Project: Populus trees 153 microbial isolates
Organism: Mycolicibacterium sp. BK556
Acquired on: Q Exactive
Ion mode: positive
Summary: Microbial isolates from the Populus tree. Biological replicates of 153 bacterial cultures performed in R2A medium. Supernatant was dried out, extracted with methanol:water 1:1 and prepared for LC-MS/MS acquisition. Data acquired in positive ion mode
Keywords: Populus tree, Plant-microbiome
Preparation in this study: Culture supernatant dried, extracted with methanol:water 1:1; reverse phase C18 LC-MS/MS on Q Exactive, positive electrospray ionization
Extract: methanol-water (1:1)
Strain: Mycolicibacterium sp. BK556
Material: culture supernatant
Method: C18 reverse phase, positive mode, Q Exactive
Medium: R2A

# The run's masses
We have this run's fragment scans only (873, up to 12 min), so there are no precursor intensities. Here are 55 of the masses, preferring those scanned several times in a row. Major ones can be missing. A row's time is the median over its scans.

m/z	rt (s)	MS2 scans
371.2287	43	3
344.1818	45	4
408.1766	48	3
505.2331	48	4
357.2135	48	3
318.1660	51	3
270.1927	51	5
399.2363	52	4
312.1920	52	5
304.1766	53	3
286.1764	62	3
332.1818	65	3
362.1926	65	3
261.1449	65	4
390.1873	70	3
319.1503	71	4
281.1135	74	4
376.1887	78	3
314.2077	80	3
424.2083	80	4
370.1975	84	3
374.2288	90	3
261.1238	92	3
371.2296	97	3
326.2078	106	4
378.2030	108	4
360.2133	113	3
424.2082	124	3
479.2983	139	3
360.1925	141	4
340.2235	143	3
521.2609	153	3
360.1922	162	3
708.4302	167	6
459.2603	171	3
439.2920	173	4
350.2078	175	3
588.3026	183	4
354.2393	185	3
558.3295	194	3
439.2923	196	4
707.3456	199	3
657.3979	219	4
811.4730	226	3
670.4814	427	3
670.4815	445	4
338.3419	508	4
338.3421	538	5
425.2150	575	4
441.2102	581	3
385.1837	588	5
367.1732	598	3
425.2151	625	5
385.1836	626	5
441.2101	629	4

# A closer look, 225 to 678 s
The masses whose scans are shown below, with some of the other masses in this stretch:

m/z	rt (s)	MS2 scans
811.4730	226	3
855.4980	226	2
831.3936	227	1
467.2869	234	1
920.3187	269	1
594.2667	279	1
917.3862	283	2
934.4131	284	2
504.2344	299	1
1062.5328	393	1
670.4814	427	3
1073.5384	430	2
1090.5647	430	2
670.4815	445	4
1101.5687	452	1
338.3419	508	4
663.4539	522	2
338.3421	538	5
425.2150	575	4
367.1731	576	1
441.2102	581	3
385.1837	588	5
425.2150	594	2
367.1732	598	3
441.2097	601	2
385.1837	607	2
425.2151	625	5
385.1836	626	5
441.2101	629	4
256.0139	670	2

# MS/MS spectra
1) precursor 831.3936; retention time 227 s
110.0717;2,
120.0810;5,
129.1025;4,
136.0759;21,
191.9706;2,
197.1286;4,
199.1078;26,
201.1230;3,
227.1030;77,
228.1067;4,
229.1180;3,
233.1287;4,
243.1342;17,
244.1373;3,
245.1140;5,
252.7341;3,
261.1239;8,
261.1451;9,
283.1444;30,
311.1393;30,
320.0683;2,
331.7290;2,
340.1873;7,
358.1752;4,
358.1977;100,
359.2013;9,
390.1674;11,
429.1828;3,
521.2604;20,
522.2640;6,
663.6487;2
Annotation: [M+H]+ of C43H54N6O11; a weak lead is CC(C)CC(NC(=O)C(CCC(=O)O)NC(=O)C1CCCN1C(=O)C(Cc1ccc(O)cc1)NC(=O)C(Cc1ccccc1)NC(=O)C(N)Cc1ccc(O)cc1)C(=O)O or something close to it.
Peak assignments:
136.0759 = C8H10NO+
199.1078 = C9H15N2O3+
227.1030 = C10H15N2O4+
233.1287 = C13H17N2O2+
243.1342 = C11H19N2O4+
261.1239 = C14H17N2O3+
283.1444 = C17H19N2O2+
311.1393 = C18H19N2O3+
340.1873 = C16H26N3O5+
358.1977 = C16H28N3O6+
521.2604 = C25H37N4O8+
Candidates for C43H54N6O11 [M+H]+, with the chance of each:
0.38 CC(C)CC(NC(=O)C(CCC(=O)O)NC(=O)C1CCCN1C(=O)C(Cc1ccc(O)cc1)NC(=O)C(Cc1ccccc1)NC(=O)C(N)Cc1ccc(O)cc1)C(=O)O
0.62 not listed

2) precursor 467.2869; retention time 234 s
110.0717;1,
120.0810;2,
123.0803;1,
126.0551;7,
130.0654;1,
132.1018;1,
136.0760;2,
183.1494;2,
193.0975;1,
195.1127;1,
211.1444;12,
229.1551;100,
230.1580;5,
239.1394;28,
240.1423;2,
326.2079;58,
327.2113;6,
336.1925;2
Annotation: Formula candidates: C23H39N4O6+ 0.40. Small ions: 126.0551 C6H8NO2+.

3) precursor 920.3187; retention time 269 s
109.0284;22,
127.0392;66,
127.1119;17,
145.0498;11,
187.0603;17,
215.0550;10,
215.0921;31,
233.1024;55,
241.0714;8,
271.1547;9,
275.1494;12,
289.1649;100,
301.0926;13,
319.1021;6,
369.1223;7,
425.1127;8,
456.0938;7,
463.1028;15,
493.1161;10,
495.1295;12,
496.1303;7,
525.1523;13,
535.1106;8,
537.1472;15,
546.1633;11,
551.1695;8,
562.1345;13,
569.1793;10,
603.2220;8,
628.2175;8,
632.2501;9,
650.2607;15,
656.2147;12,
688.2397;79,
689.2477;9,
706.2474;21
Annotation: Small ions: 145.0498 C6H9O4+, 127.1119 C8H15O+, 127.0392 C6H7O3+, 109.0284 C6H5O2+.

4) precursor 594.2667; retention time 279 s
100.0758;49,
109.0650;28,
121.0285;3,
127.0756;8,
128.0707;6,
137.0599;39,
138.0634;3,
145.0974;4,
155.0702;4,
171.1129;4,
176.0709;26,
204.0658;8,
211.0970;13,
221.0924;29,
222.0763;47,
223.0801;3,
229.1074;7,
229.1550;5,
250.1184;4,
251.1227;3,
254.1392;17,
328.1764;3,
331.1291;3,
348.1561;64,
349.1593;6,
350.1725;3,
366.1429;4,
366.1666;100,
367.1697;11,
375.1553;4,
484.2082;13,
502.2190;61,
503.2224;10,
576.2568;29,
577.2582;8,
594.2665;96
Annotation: Formula candidates: C28H40N3O11+ 0.26. Mass differences fit H2O to 576.2568. Small ions: 128.0707 C6H10NO2+, 127.0756 C7H11O2+, 109.0650 C7H9O+, 100.0758 C5H10NO+.

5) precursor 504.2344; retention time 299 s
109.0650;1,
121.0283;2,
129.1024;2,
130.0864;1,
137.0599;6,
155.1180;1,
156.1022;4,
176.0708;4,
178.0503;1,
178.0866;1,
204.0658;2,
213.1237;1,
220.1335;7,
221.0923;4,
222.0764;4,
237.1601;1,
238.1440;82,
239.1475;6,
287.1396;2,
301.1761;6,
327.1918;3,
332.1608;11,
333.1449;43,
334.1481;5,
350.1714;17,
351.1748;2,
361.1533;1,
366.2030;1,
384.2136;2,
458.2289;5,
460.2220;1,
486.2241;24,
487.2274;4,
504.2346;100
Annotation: Ion C25H34N3O8+, likely [M+H]+ of C25H33N3O8; structure open.
Peak assignments:
137.0599 = C8H9O2+
156.1022 = C8H14NO2+
176.0708 = C10H10NO2+
220.1335 = C13H18NO2+
221.0923 = C11H13N2O3+
222.0764 = C11H12NO4+
238.1440 = C13H20NO3+
301.1761 = C14H25N2O5+
332.1608 = C17H22N3O4+
333.1449 = C17H21N2O5+
350.1714 = C17H24N3O5+
458.2289 = C24H32N3O6+
486.2241 = C25H32N3O7+
504.2346 = precursor

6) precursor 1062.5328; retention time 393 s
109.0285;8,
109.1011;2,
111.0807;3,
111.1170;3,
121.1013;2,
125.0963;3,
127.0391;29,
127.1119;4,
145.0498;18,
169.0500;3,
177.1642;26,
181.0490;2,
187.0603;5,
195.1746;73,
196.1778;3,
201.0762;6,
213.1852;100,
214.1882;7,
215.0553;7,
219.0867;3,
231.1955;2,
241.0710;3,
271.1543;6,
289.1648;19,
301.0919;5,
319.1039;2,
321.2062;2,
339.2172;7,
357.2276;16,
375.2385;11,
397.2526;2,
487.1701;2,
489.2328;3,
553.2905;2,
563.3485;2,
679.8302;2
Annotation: Small ions: 145.0498 C6H9O4+, 127.0391 C6H7O3+, 109.0285 C6H5O2+.

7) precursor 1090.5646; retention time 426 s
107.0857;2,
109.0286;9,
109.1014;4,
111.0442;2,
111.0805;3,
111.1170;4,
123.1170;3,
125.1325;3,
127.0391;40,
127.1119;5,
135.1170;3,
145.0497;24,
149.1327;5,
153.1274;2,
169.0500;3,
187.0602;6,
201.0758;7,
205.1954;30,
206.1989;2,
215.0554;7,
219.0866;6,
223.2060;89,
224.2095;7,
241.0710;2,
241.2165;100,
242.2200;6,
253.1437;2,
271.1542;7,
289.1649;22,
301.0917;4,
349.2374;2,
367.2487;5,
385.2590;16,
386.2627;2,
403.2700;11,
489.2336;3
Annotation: Small ions: 149.1327 C11H17+, 145.0497 C6H9O4+, 127.0391 C6H7O3+, 109.0286 C6H5O2+.

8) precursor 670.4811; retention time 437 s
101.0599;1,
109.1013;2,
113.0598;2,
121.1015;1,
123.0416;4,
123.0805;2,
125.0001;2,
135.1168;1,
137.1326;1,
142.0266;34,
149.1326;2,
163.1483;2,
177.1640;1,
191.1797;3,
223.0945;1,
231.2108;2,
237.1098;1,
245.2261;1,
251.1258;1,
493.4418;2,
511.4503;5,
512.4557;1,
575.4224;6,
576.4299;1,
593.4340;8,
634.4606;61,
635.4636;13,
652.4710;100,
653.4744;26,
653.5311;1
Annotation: Formula candidates: C39H64N3O6+ 0.11. Mass differences fit H2O to 652.4710, 2 H2O to 634.4606.

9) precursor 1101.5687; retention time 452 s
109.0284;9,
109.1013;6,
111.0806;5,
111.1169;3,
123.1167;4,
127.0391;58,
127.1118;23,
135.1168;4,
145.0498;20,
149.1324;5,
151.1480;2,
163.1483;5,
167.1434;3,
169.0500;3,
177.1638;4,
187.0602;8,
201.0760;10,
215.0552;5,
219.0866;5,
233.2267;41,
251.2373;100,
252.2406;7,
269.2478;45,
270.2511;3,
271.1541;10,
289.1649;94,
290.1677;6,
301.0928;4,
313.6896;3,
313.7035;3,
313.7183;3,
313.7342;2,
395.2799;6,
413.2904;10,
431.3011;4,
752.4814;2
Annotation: Small ions: 163.1483 C12H19+, 149.1324 C11H17+, 145.0498 C6H9O4+, 127.1118 C8H15O+, 127.0391 C6H7O3+, 111.0806 C7H11O+, 109.1013 C8H13+, 109.0284 C6H5O2+.

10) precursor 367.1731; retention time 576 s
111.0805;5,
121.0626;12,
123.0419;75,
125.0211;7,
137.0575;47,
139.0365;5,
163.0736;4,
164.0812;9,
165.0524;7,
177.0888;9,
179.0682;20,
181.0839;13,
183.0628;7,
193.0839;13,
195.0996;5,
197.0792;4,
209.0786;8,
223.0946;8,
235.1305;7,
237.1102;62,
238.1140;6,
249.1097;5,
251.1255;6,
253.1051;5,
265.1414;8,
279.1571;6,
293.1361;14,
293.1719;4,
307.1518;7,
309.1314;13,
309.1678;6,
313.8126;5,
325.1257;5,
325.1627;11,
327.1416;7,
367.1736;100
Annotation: Ion C17H28NaO7+, likely [M+Na]+ of C17H28O7; structure open.
Peak assignments:
111.0805 = C7H11O+
121.0626 = C6H10NaO+
123.0419 = C5H8NaO2+
125.0211 = C4H6NaO3+
137.0575 = C6H10NaO2+
139.0365 = C5H8NaO3+
163.0736 = C8H12NaO2+
165.0524 = C7H10NaO3+
177.0888 = C9H14NaO2+
179.0682 = C8H12NaO3+
181.0839 = C8H14NaO3+
183.0628 = C7H12NaO4+
193.0839 = C9H14NaO3+
195.0996 = C9H16NaO3+
197.0792 = C8H14NaO4+
209.0786 = C9H14NaO4+
223.0946 = C10H16NaO4+
235.1305 = C12H20NaO3+
237.1102 = C11H18NaO4+
249.1097 = C12H18NaO4+
251.1255 = C12H20NaO4+
253.1051 = C11H18NaO5+
265.1414 = C13H22NaO4+
279.1571 = C14H24NaO4+
293.1361 = C14H22NaO5+
293.1719 = C15H26NaO4+
307.1518 = C15H24NaO5+
309.1314 = C14H22NaO6+
309.1678 = C15H26NaO5+
325.1257 = C14H22NaO7+
325.1627 = C15H26NaO6+
327.1416 = C14H24NaO7+
367.1736 = precursor

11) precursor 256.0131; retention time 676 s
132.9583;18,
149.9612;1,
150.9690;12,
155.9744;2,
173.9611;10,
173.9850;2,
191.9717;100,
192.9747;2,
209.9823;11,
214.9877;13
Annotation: Likely inorganic or metal-containing ion.

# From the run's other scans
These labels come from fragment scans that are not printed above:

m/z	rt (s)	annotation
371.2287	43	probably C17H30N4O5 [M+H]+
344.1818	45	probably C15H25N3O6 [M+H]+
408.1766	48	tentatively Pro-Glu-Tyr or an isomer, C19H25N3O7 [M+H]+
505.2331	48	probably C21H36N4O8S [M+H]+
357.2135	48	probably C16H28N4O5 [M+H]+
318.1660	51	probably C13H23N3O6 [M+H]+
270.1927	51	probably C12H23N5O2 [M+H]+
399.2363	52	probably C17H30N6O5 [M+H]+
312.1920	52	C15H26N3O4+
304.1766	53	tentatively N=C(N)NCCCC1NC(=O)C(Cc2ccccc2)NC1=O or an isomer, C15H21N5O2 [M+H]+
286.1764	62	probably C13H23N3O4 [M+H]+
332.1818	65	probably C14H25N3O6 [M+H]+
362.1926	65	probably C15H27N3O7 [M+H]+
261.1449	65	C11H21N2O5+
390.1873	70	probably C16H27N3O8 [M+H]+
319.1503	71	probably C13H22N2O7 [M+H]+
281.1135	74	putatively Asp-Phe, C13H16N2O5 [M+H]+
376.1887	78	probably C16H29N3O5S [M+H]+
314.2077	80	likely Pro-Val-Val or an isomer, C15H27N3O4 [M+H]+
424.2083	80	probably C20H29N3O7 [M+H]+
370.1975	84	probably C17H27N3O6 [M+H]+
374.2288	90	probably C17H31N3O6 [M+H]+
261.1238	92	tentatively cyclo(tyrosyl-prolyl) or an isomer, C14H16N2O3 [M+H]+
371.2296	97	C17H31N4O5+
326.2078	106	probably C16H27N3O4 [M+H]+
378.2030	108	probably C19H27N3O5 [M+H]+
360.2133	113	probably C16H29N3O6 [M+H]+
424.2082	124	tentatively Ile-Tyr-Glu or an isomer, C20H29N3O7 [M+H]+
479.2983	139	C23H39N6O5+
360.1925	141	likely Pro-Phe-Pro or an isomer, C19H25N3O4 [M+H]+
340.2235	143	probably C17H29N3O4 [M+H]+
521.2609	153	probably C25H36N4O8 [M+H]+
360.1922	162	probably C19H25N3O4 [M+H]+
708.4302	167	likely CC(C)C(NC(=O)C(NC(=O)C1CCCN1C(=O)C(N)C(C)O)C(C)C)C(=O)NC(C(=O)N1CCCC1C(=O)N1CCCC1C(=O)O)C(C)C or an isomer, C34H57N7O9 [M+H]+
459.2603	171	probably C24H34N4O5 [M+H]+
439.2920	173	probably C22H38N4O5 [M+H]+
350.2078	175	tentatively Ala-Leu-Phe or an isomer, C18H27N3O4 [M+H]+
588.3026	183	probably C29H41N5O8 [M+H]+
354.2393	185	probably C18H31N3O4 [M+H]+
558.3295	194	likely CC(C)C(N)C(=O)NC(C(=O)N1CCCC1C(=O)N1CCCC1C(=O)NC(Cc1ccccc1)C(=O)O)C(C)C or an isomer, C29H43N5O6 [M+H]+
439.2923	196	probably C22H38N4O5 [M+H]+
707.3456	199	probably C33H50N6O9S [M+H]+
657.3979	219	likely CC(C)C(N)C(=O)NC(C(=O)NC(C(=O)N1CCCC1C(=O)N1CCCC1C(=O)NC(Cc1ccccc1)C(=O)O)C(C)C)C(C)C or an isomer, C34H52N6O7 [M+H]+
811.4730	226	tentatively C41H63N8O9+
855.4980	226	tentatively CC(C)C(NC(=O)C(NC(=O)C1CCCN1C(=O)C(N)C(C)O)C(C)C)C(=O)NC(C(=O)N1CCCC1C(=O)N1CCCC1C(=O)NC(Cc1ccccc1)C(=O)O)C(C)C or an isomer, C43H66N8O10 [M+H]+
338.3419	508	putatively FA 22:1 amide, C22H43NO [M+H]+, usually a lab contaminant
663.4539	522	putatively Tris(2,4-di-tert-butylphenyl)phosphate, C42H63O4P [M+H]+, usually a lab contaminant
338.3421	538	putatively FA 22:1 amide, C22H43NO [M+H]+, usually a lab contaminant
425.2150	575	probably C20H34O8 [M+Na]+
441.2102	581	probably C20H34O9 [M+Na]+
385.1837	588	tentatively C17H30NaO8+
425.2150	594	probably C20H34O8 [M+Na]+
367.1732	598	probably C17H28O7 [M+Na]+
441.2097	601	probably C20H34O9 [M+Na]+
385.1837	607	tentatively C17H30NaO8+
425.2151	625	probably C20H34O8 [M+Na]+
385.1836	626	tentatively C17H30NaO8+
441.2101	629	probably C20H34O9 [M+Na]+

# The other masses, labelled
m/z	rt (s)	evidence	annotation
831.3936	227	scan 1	tentatively CC(C)CC(NC(=O)C(CCC(=O)O)NC(=O)C1CCCN1C(=O)C(Cc1ccc(O)cc1)NC(=O)C(Cc1ccccc1)NC(=O)C(N)Cc1ccc(O)cc1)C(=O)O or an isomer, C43H54N6O11 [M+H]+
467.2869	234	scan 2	unknown
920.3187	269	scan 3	unknown
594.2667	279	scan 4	unknown
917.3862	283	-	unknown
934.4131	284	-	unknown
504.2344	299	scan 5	probably C25H33N3O8 [M+H]+
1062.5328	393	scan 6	unknown
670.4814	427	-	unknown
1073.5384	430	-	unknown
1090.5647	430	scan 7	unknown
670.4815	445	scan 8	unknown
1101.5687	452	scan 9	unknown
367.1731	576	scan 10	probably C17H28O7 [M+Na]+
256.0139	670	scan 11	probably an inorganic or metal-containing ion